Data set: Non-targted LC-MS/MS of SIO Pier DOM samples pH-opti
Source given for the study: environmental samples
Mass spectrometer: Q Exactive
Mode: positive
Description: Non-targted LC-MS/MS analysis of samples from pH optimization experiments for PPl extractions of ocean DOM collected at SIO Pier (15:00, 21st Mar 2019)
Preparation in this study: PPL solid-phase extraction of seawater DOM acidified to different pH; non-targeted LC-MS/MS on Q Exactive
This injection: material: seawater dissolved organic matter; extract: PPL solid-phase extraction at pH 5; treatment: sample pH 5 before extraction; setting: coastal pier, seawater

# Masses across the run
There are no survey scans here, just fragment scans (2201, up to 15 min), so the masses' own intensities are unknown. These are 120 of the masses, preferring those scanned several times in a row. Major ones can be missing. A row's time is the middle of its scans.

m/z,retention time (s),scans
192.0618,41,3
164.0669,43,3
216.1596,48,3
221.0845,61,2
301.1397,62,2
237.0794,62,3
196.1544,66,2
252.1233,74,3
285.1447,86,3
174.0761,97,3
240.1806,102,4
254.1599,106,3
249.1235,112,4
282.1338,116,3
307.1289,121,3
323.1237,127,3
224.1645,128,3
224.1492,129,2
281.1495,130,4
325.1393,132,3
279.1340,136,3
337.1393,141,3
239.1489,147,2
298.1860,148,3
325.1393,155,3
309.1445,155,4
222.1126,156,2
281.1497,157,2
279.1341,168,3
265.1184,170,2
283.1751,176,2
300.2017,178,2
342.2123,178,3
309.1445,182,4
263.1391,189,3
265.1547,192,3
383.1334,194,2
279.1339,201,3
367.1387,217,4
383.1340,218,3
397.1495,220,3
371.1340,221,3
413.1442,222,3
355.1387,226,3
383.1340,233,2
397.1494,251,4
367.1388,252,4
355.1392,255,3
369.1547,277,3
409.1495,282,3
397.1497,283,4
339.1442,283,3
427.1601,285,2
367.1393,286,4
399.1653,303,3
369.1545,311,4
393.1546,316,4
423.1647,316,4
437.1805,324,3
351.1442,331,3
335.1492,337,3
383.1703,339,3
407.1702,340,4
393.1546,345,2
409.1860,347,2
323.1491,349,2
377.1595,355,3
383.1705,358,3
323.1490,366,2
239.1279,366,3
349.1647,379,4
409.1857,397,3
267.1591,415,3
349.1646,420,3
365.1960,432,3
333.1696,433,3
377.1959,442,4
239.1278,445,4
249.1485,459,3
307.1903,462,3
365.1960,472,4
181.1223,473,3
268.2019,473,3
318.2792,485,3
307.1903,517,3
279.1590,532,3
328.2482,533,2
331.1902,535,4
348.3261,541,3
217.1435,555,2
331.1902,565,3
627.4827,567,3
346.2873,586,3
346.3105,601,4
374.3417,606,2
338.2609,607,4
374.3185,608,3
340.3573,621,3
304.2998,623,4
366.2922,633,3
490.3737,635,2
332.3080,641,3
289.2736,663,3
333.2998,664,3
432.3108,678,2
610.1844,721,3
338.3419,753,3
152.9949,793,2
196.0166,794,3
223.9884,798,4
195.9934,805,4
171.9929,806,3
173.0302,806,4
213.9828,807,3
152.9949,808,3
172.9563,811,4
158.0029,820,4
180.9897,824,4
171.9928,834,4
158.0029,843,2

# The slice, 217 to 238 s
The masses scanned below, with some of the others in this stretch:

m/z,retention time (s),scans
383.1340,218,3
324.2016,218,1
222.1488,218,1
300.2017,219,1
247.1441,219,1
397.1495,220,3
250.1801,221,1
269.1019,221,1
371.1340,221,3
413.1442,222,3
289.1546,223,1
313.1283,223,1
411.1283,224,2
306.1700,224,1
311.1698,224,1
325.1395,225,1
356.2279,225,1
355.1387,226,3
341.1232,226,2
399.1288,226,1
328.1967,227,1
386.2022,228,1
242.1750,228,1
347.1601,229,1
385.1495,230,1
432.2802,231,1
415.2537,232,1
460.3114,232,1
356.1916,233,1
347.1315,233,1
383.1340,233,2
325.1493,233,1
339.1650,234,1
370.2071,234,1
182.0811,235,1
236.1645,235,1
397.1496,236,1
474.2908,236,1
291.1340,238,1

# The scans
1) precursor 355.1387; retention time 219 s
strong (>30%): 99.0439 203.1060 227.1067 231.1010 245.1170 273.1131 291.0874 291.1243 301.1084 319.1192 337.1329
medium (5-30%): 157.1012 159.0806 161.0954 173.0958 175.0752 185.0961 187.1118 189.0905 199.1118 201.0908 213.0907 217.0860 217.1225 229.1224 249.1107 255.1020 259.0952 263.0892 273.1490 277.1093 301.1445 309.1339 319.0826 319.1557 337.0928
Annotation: Likely formula C17H22O8 ([M+H]+, ion C17H23O8+).
Peaks:
  99.0439 = C5H7O2+
  157.1012 = C12H13+
  159.0806 = C11H11O+
  161.0954 = C11H13O+
  173.0958 = C12H13O+
  175.0752 = C11H11O2+
  185.0961 = C13H13O+
  187.1118 = C13H15O+
  189.0905 = C12H13O2+
  199.1118 = C14H15O+
  201.0908 = C13H13O2+
  203.1060 = C13H15O2+
  213.0907 = C14H13O2+
  217.0860 = C13H13O3+
  217.1225 = C14H17O2+
  227.1067 = C15H15O2+
  229.1224 = C15H17O2+
  231.1010 = C14H15O3+
  245.1170 = C15H17O3+
  255.1020 = C16H15O3+
  309.1339 = C16H21O6+

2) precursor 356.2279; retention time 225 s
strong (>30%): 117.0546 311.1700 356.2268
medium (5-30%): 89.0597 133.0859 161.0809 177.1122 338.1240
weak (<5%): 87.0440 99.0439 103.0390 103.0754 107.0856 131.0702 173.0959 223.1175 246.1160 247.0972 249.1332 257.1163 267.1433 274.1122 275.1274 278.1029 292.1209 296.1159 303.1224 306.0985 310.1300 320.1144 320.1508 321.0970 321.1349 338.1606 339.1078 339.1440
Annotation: Likely formula C15H30O8 ([M+NH4]+, ion C15H34NO8+).
Peaks:
  89.0597 = C4H9O2+
  103.0390 = C4H7O3+
  117.0546 = C5H9O3+
  133.0859 = C6H13O3+
  161.0809 = C7H13O4+
  177.1122 = C8H17O4+
  311.1700 = C13H27O8+
  356.2268 = precursor

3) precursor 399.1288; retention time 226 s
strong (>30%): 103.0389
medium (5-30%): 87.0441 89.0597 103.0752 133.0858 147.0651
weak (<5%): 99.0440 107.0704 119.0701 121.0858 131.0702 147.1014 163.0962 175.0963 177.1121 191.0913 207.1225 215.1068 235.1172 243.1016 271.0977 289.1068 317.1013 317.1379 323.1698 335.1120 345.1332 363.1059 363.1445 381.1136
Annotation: Reads as magnesium adduct ion (MgC18H21N3O6+).

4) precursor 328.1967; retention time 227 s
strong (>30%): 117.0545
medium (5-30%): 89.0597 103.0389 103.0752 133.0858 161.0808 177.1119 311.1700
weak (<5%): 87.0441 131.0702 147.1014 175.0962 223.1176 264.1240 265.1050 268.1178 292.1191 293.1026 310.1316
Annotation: [M+NH4]+ of C13H26O8, probably COC(=O)COCCOCCOCCOCCOCCO. Likely class: Carboxylic acids and derivatives.
Chance of each structure for C13H26O8 [M+NH4]+:
  COC(=O)COCCOCCOCCOCCOCCO, p=0.73
  none of these, p=0.27
Peaks:
  89.0597 = C4H9O2+
  103.0389 = C4H7O3+
  103.0752 = C5H11O2+
  117.0545 = C5H9O3+
  133.0858 = C6H13O3+
  161.0808 = C7H13O4+
  177.1119 = C8H17O4+
  311.1700 = C13H27O8+

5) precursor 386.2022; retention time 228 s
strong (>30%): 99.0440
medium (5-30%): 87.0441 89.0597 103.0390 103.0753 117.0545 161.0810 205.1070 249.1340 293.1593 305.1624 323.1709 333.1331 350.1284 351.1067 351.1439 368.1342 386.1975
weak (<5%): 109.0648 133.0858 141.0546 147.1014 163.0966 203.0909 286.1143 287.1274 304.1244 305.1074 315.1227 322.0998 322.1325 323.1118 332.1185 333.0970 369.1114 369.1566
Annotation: Likely formula C15H28O10 ([M+NH4]+, ion C15H32NO10+). Likely class: Carboxylic acids and derivatives.
Peaks:
  87.0441 = C4H7O2+
  89.0597 = C4H9O2+
  99.0440 = C5H7O2+
  103.0390 = C4H7O3+
  103.0753 = C5H11O2+
  117.0545 = C5H9O3+
  161.0810 = C7H13O4+
  205.1070 = C9H17O5+
  249.1340 = C11H21O6+
  293.1593 = C13H25O7+
  304.1244 = C9H22NO10+
  386.1975 = precursor

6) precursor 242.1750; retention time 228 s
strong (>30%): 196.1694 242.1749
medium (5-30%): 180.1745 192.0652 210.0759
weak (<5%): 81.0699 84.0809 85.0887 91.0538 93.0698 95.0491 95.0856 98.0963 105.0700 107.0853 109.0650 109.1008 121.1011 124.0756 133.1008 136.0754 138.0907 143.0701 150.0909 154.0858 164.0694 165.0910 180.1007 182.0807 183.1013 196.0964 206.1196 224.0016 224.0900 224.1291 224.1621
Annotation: Likely formula C13H23NO3 ([M+H]+, ion C13H24NO3+).
Peaks:
  107.0853 = C8H11+
  124.0756 = C7H10NO+
  180.1745 = C12H22N+
  196.1694 = C12H22NO+
  242.1749 = precursor

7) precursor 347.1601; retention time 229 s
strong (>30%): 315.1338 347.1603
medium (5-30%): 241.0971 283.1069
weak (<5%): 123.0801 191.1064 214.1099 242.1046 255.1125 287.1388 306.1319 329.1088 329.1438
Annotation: Tentatively COc1cc(-c2nc3c(n2O)C(=O)CC(C)(C)C3)cc(OC)c1OC or a related isomer (C18H22N2O5, [M+H]+).
Peaks:
  241.0971 = C14H13N2O2+
  283.1069 = C16H15N2O3+
  315.1338 = C17H19N2O4+
  347.1603 = precursor

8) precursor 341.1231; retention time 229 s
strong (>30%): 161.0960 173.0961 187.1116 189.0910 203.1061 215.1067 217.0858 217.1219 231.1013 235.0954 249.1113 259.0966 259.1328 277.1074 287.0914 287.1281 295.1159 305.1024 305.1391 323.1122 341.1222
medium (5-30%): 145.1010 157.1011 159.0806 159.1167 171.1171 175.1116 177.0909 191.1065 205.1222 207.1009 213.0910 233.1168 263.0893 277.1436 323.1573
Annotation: Likely formula C16H20O8 ([M+H]+, ion C16H21O8+).
Peaks:
  145.1010 = C11H13+
  157.1011 = C12H13+
  159.0806 = C11H11O+
  159.1167 = C12H15+
  161.0960 = C11H13O+
  171.1171 = C13H15+
  173.0961 = C12H13O+
  175.1116 = C12H15O+
  177.0909 = C11H13O2+
  187.1116 = C13H15O+
  189.0910 = C12H13O2+
  191.1065 = C12H15O2+
  203.1061 = C13H15O2+
  205.1222 = C13H17O2+
  207.1009 = C12H15O3+
  213.0910 = C14H13O2+
  215.1067 = C14H15O2+
  217.0858 = C13H13O3+
  217.1219 = C14H17O2+
  231.1013 = C14H15O3+
  233.1168 = C14H17O3+
  235.0954 = C13H15O4+
  249.1113 = C14H17O4+
  259.0966 = C15H15O4+
  277.1074 = C15H17O5+
  287.0914 = C16H15O5+
  305.1024 = C16H17O6+
  323.1122 = C16H19O7+
  341.1222 = precursor

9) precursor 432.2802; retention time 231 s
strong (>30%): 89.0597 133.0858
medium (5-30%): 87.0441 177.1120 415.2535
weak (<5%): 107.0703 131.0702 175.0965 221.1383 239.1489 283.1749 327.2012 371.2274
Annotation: [M+NH4]+ of C18H38O10, probably Nonaethylene glycol, OCCOCCOCCOCCOCCOCCOCCOCCOCCO. Likely class: Organooxygen compounds.
Chance of each structure for C18H38O10 [M+NH4]+:
  Nonaethylene glycol, OCCOCCOCCOCCOCCOCCOCCOCCOCCO, p=0.88
  none of these, p=0.12
Peaks:
  87.0441 = C4H7O2+
  89.0597 = C4H9O2+
  133.0858 = C6H13O3+
  177.1120 = C8H17O4+
  221.1383 = C10H21O5+
  415.2535 = C18H39O10+

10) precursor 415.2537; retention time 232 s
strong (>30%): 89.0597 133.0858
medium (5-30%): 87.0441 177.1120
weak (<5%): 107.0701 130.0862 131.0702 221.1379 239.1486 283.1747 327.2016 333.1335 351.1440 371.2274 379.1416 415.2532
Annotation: Comes out with scan 9, and together they fit one molecule, C18H38O10, as [M+NH4]+ there and [M+H]+ here. Formula C18H38O10, ion [M+H]+. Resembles Nonaethylene glycol (OCCOCCOCCOCCOCCOCCOCCOCCOCCO) but not peak for peak; possibly an isomer. Belongs to Organic oxygen compounds / Organooxygen compounds.
Peaks:
  87.0441 = C4H7O2+
  89.0597 = C4H9O2+
  107.0701 = C4H11O3+
  131.0702 = C6H11O3+
  133.0858 = C6H13O3+
  177.1120 = C8H17O4+
  221.1379 = C10H21O5+
  239.1486 = C10H23O6+
  283.1747 = C12H27O7+
  327.2016 = C14H31O8+
  371.2274 = C16H35O9+
  415.2532 = precursor

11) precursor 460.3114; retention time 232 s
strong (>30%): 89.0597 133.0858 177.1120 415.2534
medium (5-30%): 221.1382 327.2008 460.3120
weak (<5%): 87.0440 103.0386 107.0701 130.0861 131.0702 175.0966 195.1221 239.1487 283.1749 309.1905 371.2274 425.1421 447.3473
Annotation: Tentatively PEG-10EO, CCOCCOCCOCCOCCOCCOCCOCCOCCOCCO (C20H42O10, [M+NH4]+). Likely class: Organooxygen compounds.
Chance of each structure for C20H42O10 [M+NH4]+:
  PEG-10EO, CCOCCOCCOCCOCCOCCOCCOCCOCCOCCO, p=0.55
  none of these, p=0.45
Peaks:
  87.0440 = C4H7O2+
  89.0597 = C4H9O2+
  133.0858 = C6H13O3+
  177.1120 = C8H17O4+
  221.1382 = C10H21O5+
  283.1749 = C12H27O7+
  327.2008 = C14H31O8+
  371.2274 = C16H35O9+
  415.2534 = C18H39O10+
  460.3120 = precursor

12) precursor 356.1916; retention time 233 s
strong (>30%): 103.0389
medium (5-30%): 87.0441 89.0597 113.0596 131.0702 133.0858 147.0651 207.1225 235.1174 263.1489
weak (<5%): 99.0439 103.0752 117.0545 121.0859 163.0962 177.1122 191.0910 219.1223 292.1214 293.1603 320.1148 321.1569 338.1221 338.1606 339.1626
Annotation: Likely formula C14H26O9 ([M+NH4]+, ion C14H30NO9+). Likely class: Carboxylic acids and derivatives.
Peaks:
  87.0441 = C4H7O2+
  89.0597 = C4H9O2+
  103.0389 = C4H7O3+
  113.0596 = C6H9O2+
  121.0859 = C5H13O3+
  131.0702 = C6H11O3+
  133.0858 = C6H13O3+
  147.0651 = C6H11O4+
  207.1225 = C9H19O5+
  235.1174 = C10H19O6+
  263.1489 = C12H23O6+

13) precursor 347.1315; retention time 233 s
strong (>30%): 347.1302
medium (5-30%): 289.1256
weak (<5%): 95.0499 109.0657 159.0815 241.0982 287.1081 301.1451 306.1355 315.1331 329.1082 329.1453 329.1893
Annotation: Likely formula C13H24O9 ([M+Na]+, ion C13H24NaO9+). Another ion of the same compound would help confirm this.
Peaks:
  289.1256 = C11H22NaO7+
  347.1302 = precursor

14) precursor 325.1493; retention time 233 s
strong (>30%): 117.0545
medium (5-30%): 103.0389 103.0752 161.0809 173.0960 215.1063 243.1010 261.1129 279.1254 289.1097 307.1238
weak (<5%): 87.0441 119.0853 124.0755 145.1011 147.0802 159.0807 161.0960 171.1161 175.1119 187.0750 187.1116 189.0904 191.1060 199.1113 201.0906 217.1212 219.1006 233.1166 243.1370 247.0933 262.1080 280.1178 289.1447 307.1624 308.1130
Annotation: Elutes with scan 13, and the two masses fit one molecule, C13H24O9, as [M+Na]+ there and [M+H]+ here. Tentatively COC(=O)COCCOCCOCCOCCOCC(=O)O or a related isomer (C13H24O9, [M+H]+).
Chance of each structure for C13H24O9 [M+H]+:
  COC(=O)COCCOCCOCCOCCOCC(=O)O, p=0.27
  none of these, p=0.73
Peaks:
  103.0389 = C4H7O3+
  103.0752 = C5H11O2+
  117.0545 = C5H9O3+
  161.0809 = C7H13O4+
  173.0960 = C12H13O+

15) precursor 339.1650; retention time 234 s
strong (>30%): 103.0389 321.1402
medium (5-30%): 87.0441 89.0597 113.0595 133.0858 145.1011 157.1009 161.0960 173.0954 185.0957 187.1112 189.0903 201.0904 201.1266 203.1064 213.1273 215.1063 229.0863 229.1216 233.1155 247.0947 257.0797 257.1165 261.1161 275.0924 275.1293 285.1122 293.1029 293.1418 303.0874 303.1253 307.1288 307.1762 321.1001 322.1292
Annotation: Ion formula probably C14H27O9+.

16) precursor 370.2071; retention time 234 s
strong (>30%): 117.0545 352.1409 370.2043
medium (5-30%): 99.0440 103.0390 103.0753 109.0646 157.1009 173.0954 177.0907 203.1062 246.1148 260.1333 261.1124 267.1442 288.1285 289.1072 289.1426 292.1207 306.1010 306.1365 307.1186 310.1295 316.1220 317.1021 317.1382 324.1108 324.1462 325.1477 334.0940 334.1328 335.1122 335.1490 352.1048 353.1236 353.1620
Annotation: Small ions: 157.1009 C12H13+, 117.0545 C5H9O3+, 109.0646 C7H9O+, 103.0753 C5H11O2+, 103.0390 C4H7O3+, 99.0440 C5H7O2+.

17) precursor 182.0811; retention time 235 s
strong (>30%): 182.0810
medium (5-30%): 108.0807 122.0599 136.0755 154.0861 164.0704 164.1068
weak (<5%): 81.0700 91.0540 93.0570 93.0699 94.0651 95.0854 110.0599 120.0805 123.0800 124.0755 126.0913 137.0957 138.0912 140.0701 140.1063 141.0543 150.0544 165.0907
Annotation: Level 3: related to the [M+H-H2O]+ ion of 3,4-dihydroxyphenylglycol, OCC(O)c1ccc(O)c(O)c1, with +CH3N (+29.0265 Da). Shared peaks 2, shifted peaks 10. That gives C9H12NO3+. The link is tentative.
Peaks:
  81.0700 = C6H9+
  93.0699 = C7H9+
  108.0807 = C7H10N+
  122.0599 = C7H8NO+
  124.0755 = C7H10NO+
  126.0913 = C7H12NO+
  136.0755 = C8H10NO+
  140.0701 = C7H10NO2+
  154.0861 = C8H12NO2+
  164.0704 = C9H10NO2+
  182.0810 = precursor

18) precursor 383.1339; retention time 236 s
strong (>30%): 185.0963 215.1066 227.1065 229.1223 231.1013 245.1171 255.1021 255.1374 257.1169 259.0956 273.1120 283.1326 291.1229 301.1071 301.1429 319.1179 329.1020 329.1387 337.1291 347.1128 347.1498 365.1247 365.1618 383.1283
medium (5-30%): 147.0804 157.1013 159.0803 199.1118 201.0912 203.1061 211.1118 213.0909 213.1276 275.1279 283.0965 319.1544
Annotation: Neutral losses: 2 H2O to 347.1128, CH2O2 to 337.1291, 3 H2O to 329.1020, CH2O2 + H2O to 319.1179. Small ions: 157.1013 C12H13+.

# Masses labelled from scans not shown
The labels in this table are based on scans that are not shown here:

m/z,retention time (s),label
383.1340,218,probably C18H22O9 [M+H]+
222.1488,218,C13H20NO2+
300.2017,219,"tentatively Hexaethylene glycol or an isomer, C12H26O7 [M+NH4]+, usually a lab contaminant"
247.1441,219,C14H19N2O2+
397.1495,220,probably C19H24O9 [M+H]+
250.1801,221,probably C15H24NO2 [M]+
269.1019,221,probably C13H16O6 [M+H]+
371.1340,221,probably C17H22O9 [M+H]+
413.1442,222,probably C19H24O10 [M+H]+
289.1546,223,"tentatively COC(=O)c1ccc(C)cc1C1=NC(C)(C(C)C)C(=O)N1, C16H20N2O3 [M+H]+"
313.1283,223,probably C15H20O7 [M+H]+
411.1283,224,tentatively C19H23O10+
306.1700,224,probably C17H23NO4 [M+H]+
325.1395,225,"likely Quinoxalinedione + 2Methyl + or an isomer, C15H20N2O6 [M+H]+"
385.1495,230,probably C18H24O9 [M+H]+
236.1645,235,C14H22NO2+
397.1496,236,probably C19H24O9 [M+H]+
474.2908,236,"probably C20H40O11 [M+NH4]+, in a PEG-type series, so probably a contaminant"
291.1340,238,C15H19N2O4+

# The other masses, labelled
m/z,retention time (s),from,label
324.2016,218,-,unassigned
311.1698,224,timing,"probably [M+H]+ of the molecule that gives 328.1967 (likely COC(=O)COCCOCCOCCOCCOCCO), usually a lab contaminant"
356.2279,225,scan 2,probably C15H30O8 [M+NH4]+
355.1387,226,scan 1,probably C17H22O8 [M+H]+
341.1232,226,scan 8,probably C16H20O8 [M+H]+
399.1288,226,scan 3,probably a magnesium adduct ion
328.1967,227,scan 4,"likely COC(=O)COCCOCCOCCOCCOCCO, C13H26O8 [M+NH4]+, usually a lab contaminant"
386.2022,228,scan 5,probably C15H28O10 [M+NH4]+
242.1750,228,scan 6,probably C13H23NO3 [M+H]+
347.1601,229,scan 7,"tentatively COc1cc(-c2nc3c(n2O)C(=O)CC(C)(C)C3)cc(OC)c1OC or an isomer, C18H22N2O5 [M+H]+"
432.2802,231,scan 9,"likely Nonaethylene glycol, C18H38O10 [M+NH4]+, usually a lab contaminant"
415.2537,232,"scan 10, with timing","probably [M+H]+ of the molecule that gives 432.2802 (likely Nonaethylene glycol), usually a lab contaminant"
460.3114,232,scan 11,"tentatively PEG-10EO, C20H42O10 [M+NH4]+, usually a lab contaminant"
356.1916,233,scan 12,probably C14H26O9 [M+NH4]+
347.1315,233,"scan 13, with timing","probably [M+Na]+ of the molecule that gives 325.1493 (tentatively COC(=O)COCCOCCOCCOCCOCC(=O)O or an isomer), usually a lab contaminant"
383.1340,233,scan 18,unassigned
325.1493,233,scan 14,"tentatively COC(=O)COCCOCCOCCOCCOCC(=O)O or an isomer, C13H24O9 [M+H]+, usually a lab contaminant"
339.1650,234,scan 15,tentatively C14H27O9+
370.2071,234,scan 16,unassigned
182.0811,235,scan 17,C9H12NO3+

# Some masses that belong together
- At 227 s, 2 masses probably come from one molecule, likely COC(=O)COCCOCCOCCOCCOCCO (C13H26O8), usually a lab contaminant: 328.1967 [M+NH4]+ and 311.1698 [M+H]+.
- At 231 s, 2 masses probably come from one molecule, likely Nonaethylene glycol (C18H38O10), usually a lab contaminant: 432.2802 [M+NH4]+ and 415.2537 [M+H]+.
- At 233 s, 2 masses probably come from one molecule, tentatively COC(=O)COCCOCCOCCOCCOCC(=O)O or an isomer (C13H24O9), usually a lab contaminant: 325.1493 [M+H]+ and 347.1315 [M+Na]+.